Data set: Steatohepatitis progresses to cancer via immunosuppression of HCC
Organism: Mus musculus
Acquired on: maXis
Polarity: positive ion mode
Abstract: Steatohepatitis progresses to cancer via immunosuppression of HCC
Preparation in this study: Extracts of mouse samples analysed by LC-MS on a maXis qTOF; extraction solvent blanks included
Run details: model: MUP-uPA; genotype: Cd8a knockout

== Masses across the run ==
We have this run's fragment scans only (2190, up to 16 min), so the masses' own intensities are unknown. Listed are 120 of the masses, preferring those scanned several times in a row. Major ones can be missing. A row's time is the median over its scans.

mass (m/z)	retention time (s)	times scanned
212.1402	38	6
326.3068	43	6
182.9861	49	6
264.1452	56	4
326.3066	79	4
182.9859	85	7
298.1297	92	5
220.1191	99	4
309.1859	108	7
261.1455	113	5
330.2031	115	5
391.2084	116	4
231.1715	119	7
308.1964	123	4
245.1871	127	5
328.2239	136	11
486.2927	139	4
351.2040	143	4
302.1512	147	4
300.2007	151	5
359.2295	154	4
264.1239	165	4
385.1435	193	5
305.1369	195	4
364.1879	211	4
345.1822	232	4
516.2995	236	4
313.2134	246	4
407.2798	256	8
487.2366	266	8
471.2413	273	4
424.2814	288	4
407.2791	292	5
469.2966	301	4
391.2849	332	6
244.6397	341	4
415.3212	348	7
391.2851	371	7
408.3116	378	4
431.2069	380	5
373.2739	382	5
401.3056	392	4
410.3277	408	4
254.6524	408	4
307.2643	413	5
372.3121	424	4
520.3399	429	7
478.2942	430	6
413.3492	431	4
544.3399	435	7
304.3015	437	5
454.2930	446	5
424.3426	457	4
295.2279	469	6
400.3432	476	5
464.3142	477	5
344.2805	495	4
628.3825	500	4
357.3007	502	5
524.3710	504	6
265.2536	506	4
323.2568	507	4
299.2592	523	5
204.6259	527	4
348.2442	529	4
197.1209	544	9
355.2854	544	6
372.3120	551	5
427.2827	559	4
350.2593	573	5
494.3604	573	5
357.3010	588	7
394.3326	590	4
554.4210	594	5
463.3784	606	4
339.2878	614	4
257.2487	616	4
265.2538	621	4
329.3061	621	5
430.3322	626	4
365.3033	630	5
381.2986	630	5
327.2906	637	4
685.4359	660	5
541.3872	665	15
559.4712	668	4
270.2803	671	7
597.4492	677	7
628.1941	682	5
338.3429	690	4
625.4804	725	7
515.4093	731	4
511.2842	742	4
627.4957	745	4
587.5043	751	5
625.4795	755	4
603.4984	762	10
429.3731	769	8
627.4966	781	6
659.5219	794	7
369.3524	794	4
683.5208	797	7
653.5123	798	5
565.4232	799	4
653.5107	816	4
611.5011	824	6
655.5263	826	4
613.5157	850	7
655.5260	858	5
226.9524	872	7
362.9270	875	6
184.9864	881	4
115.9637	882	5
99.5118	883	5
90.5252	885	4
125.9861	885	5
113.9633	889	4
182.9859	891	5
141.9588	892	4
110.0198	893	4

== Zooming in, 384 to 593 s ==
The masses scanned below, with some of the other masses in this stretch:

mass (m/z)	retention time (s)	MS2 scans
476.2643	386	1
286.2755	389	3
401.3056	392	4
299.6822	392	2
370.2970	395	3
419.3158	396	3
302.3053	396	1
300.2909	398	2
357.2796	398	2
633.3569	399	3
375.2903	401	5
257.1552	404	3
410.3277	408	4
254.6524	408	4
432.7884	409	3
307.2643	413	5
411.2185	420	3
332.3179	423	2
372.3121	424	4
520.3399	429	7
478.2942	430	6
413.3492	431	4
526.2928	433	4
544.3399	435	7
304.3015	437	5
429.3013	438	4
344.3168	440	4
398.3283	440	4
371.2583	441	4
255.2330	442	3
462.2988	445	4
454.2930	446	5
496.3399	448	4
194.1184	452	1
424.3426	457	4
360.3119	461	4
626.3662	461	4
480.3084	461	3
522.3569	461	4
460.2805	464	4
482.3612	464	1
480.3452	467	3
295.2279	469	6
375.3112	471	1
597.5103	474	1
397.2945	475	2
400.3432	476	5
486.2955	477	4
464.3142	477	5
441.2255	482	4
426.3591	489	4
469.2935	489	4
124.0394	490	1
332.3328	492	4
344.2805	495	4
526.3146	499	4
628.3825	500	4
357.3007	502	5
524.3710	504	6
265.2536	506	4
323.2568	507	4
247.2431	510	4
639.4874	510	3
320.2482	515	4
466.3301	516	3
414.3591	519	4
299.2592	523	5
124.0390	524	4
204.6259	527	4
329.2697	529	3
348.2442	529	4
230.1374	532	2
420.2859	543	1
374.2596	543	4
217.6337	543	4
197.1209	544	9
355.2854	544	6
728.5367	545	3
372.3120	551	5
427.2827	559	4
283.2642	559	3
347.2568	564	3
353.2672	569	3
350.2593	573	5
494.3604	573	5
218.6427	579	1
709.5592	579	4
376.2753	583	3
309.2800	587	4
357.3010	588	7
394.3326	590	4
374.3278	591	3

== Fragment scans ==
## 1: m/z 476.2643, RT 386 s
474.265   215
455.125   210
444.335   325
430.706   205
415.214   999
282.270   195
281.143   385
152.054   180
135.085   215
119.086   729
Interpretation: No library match. No formula scored well. Fragments with one fitting formula: 119.086 C9H11+.

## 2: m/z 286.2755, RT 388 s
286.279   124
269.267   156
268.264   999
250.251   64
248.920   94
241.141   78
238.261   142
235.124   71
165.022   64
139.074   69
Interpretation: Likely formula C17H35NO2 ([M+H]+, ion C17H36NO2+).

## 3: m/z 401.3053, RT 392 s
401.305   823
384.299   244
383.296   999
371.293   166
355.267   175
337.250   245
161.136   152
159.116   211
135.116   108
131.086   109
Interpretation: [M+H-2H2O]+ of C26H44O5; a weak lead is CCOC(=O)CCC(C)C1CCC2C3C(O)C(O)C4CC(O)CCC4(C)C3CCC12C or something close to it. Likely class: Steroids and steroid derivatives.
Chance of each structure for C26H44O5 [M+H-2H2O]+: CCOC(=O)CCC(C)C1CCC2C3C(O)C(O)C4CC(O)CCC4(C)C3CCC12C: 0.40 | not listed: 0.60

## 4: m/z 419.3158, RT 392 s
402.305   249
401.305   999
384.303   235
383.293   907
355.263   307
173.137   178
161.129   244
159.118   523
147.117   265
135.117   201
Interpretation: Elutes with scan 3, and together they fit one molecule, C26H44O5, as [M+H-2H2O]+ there and [M+H-H2O]+ here. That would make the ion C26H43O4+.

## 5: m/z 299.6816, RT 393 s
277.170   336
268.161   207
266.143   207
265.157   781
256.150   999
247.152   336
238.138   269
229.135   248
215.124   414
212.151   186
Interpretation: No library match. No formula scored well.

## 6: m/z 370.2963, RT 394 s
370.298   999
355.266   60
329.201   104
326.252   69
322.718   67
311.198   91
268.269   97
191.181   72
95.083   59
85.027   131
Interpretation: Tentative composition C21H40NO4+.

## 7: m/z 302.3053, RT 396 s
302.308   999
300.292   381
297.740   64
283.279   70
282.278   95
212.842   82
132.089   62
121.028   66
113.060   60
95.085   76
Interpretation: Tentative composition C18H40NO2+.

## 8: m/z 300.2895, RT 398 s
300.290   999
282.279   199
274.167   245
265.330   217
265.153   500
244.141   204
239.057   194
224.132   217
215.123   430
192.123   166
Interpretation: Tentative composition C18H38NO2+. Some main peaks are unassigned, so the spectrum may be mixed.

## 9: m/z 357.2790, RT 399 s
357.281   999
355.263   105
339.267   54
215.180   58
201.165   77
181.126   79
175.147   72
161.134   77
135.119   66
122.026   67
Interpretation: The ion is C24H37O2+.

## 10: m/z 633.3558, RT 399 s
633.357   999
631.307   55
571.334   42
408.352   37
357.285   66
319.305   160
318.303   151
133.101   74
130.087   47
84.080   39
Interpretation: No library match. No formula scored well. Fragments with one fitting formula: 133.101 C10H13+.

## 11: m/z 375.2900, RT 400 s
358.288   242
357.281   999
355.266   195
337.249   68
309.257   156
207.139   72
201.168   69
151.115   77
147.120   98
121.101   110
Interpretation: The ion is C24H39O3+. Likely class: Steroids and steroid derivatives.

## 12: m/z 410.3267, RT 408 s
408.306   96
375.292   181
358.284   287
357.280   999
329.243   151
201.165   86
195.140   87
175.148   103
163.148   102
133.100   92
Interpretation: The ion is C24H44NO4+. Likely class: Steroids and steroid derivatives.
Chance of each structure for C24H40O4 [M+NH4]+: ChenoDeoxyCholic acid, CC(CCC(=O)O)C1CCC2C3C(O)CC4CC(O)CCC4(C)C3CCC12C: 0.08 | Hyodeoxycholic acid, CC(CCC(=O)O)C1CCC2C3CC(O)C4CC(O)CCC4(C)C3CCC12C: 0.06 | Deoxycholic acid, CC(CCC(=O)O)C1CCC2C3CCC4CC(O)CCC4(C)C3CC(O)C12C: 0.04 | CC(CC(=O)O)C1CCC2C3CC(O)CC4CC(O)CCC4(C)C3CCC12C: 0.03 | Isodeoxycholic acid, CC(CCC(=O)O)C1CCC2C3C(O)CC4CCCCC4(C)C3CC(O)C12C: 0.03 | not listed: 0.76

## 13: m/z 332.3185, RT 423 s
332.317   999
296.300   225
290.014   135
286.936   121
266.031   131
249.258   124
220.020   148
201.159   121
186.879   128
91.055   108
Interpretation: Tentative composition C19H42NO3+. This scan alone may not settle the call.

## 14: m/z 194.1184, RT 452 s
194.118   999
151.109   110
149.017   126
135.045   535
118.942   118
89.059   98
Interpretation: The ion is C11H16NO2+.

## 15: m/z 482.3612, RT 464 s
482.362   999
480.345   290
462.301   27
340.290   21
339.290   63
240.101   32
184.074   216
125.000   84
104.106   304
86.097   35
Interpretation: Tentative: LPC O-16:0 (C24H52NO6P, [M+H]+). Compound class: ether lysophosphatidylcholine.

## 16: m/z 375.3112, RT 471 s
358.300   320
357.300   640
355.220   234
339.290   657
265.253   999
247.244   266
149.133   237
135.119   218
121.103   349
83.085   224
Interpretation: Tentative composition C21H43O5+. Another ion of the same compound would help confirm this.

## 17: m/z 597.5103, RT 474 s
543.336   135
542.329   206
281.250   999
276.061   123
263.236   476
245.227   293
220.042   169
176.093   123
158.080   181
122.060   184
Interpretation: Tentative composition C36H69O6+.

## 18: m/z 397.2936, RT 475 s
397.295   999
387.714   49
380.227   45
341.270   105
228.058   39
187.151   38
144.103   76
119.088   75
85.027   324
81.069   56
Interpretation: Tentative composition C23H41O5+. This scan alone may not settle the call.

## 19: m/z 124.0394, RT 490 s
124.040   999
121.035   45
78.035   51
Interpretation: Likely formula C6H5NO2 ([M+H]+, ion C6H6NO2+).
Chance of each structure for C6H5NO2 [M+H]+: Picolinic acid, O=C(O)c1ccccn1: 0.22 | not listed: 0.78

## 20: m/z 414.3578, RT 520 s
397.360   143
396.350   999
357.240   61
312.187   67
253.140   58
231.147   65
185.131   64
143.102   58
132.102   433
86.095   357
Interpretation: The ion is C24H48NO4+.

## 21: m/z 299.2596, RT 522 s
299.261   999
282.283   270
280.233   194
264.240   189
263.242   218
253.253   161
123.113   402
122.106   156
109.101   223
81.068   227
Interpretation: Tentative composition C18H35O3+. Some main peaks are unassigned, so the spectrum may be mixed.

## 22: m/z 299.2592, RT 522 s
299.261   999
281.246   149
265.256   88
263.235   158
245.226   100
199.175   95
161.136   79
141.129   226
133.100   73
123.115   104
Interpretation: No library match. No formula scored well. Losses from the precursor: 3 H2O to 245.226. Fragments with one fitting formula: 141.129 C9H17O+.

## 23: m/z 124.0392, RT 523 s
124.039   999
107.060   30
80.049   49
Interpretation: Tentatively nicotinic acid, O=C(O)c1cccnc1 (C6H5NO2, [M+H]+). This scan alone may not settle the call.
Chance of each structure for C6H5NO2 [M+H]+: nicotinic acid, O=C(O)c1cccnc1: 0.55 | Isonicotinic acid, O=C(O)c1ccncc1: 0.09 | Picolinic acid, O=C(O)c1ccccn1: 0.03 | not listed: 0.33

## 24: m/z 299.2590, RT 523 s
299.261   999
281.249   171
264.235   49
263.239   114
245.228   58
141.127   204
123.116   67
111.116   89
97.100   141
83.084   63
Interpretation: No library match. No formula scored well. Losses from the precursor: H2O to 281.249, 3 H2O to 245.228. Fragments with one fitting formula: 111.116 C8H15+.

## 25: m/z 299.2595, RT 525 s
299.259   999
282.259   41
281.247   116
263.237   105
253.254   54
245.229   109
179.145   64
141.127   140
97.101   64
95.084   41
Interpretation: The ion is C18H35O3+. This scan alone may not settle the call.

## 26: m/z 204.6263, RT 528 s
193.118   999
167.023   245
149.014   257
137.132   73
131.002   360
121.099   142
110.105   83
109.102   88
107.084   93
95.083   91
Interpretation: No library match. No formula scored well.

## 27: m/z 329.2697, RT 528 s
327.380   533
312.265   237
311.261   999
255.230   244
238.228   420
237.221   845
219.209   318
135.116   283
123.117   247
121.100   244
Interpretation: The ion is C19H37O4+. This scan alone may not settle the call.

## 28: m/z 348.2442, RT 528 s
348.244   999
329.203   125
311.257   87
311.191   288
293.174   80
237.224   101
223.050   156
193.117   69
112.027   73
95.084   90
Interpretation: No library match. No formula scored well.

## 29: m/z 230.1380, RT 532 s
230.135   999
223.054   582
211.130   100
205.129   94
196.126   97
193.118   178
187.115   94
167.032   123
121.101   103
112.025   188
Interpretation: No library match. No formula scored well. Fragments with one fitting formula: 121.101 C9H13+.

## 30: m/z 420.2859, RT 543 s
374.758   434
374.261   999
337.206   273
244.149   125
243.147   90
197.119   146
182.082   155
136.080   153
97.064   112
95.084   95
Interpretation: Tentative composition C23H38N3O4+. Some main peaks are unassigned, so the spectrum may be mixed.

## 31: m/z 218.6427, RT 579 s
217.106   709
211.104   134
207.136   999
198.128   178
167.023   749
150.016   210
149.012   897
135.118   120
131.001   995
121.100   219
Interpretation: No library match. No formula scored well.

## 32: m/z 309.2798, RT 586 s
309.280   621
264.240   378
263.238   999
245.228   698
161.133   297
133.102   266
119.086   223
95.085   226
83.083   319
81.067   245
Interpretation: Likely formula C20H36O2 ([M+H]+, ion C20H37O2+). Likely class: Fatty Acyls.

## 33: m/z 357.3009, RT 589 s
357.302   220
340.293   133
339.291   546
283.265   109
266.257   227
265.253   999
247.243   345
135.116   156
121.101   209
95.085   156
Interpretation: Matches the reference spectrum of MG 18:1: C21H40O4, ion [M+H]+. Belongs to monoacylglycerol.

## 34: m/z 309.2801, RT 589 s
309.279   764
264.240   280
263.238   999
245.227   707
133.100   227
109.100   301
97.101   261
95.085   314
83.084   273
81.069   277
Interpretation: Likely formula C20H36O2 ([M+H]+, ion C20H37O2+). Likely class: Fatty Acyls.

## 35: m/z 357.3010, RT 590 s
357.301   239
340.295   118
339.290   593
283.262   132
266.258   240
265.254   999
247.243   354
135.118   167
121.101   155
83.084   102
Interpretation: [M+H]+ of MG 18:1, C21H40O4; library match, given at the level the spectrum supports. Belongs to monoacylglycerol.

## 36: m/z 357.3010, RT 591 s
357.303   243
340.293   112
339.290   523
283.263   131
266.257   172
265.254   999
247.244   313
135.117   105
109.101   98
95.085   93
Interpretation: MG 18:1, C21H40O4, [M+H]+ (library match). Class: monoacylglycerol.

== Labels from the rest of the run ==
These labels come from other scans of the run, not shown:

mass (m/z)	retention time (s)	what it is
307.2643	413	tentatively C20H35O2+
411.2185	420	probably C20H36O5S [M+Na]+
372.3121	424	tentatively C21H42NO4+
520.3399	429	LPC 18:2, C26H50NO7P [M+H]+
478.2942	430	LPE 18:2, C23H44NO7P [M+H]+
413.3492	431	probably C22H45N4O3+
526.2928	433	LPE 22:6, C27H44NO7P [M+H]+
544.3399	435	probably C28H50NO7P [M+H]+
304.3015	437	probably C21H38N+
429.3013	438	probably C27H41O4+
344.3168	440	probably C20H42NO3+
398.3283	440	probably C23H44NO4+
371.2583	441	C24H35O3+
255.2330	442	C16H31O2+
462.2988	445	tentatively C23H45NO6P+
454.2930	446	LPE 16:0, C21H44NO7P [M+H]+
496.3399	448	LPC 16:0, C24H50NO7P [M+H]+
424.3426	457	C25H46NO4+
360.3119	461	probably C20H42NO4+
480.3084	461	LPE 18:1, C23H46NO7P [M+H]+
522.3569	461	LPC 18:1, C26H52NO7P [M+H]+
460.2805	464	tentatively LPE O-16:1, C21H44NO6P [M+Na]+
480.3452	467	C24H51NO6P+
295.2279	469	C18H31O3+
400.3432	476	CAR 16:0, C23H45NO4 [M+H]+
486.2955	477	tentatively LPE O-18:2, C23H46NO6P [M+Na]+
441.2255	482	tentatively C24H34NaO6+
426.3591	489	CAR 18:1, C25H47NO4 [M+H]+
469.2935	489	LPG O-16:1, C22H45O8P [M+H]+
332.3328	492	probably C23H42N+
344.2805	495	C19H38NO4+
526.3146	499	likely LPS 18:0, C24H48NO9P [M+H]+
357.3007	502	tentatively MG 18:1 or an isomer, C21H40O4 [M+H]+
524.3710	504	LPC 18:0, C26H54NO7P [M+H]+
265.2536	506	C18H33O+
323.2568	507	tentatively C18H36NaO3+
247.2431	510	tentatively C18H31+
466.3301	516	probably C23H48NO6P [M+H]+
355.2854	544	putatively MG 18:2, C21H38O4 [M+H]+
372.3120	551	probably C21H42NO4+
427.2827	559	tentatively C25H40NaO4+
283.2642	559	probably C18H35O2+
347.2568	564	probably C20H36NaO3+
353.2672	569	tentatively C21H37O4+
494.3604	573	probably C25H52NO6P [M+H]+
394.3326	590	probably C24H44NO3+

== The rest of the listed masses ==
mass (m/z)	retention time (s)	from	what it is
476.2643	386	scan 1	unlabelled
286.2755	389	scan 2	probably C17H35NO2 [M+H]+
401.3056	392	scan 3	tentatively CCOC(=O)CCC(C)C1CCC2C3C(O)C(O)C4CC(O)CCC4(C)C3CCC12C or an isomer, C26H44O5 [M+H-2H2O]+
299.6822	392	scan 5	unlabelled
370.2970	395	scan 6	tentatively C21H40NO4+
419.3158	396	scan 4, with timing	probably [M+H-H2O]+ of the molecule that gives 401.3056 (C26H44O5)
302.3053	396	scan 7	tentatively C18H40NO2+
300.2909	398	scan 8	tentatively C18H38NO2+ (the spectrum may be mixed)
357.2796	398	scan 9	probably C24H37O2+
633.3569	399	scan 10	unlabelled
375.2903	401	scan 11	C24H39O3+
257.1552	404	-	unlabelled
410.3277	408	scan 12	C24H44NO4+
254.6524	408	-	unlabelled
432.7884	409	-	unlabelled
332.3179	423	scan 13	tentatively C19H42NO3+
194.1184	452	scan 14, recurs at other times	C11H16NO2+ (perhaps background, or a peak's tail)
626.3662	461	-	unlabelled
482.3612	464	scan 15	tentatively LPC O-16:0 or an isomer, C24H52NO6P [M+H]+
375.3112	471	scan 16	tentatively C21H43O5+
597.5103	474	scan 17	tentatively C36H69O6+
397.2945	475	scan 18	tentatively C23H41O5+
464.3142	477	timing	probably [M+H]+ of the molecule that gives 486.2955 (tentatively LPE O-18:2)
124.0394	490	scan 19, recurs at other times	probably C6H5NO2 [M+H]+ (perhaps background, or a peak's tail)
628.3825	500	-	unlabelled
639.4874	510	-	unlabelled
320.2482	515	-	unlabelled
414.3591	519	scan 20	C24H48NO4+
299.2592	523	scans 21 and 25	tentatively C18H35O3+ (the spectrum may be mixed)
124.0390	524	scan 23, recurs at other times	tentatively nicotinic acid, C6H5NO2 [M+H]+ (perhaps background, or a peak's tail)
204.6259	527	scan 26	unlabelled
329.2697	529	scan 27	probably C19H37O4+
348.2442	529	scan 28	unlabelled
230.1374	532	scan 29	unlabelled
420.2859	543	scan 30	tentatively C23H38N3O4+ (the spectrum may be mixed)
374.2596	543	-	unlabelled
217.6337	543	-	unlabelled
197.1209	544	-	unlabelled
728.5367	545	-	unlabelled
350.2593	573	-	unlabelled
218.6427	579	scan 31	unlabelled
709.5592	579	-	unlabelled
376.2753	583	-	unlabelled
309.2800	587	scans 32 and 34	probably C20H36O2 [M+H]+
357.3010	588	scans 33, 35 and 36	putatively MG 18:1, C21H40O4 [M+H]+
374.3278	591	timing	probably [M+NH4]+ of the molecule that gives 357.3010 (putatively MG 18:1)

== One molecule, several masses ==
- At 392 s, 2 masses probably come from one molecule, tentatively CCOC(=O)CCC(C)C1CCC2C3C(O)C(O)C4CC(O)CCC4(C)C3CCC12C or an isomer (C26H44O5): 401.3056 [M+H-2H2O]+ and 419.3158 [M+H-H2O]+.
- At 477 s, 2 masses probably come from one molecule, tentatively LPE O-18:2 (C23H46NO6P): 486.2955 [M+Na]+ and 464.3142 [M+H]+.
- At 588 s, 2 masses probably come from one molecule, putatively MG 18:1 (C21H40O4): 357.3010 [M+H]+ and 374.3278 [M+NH4]+.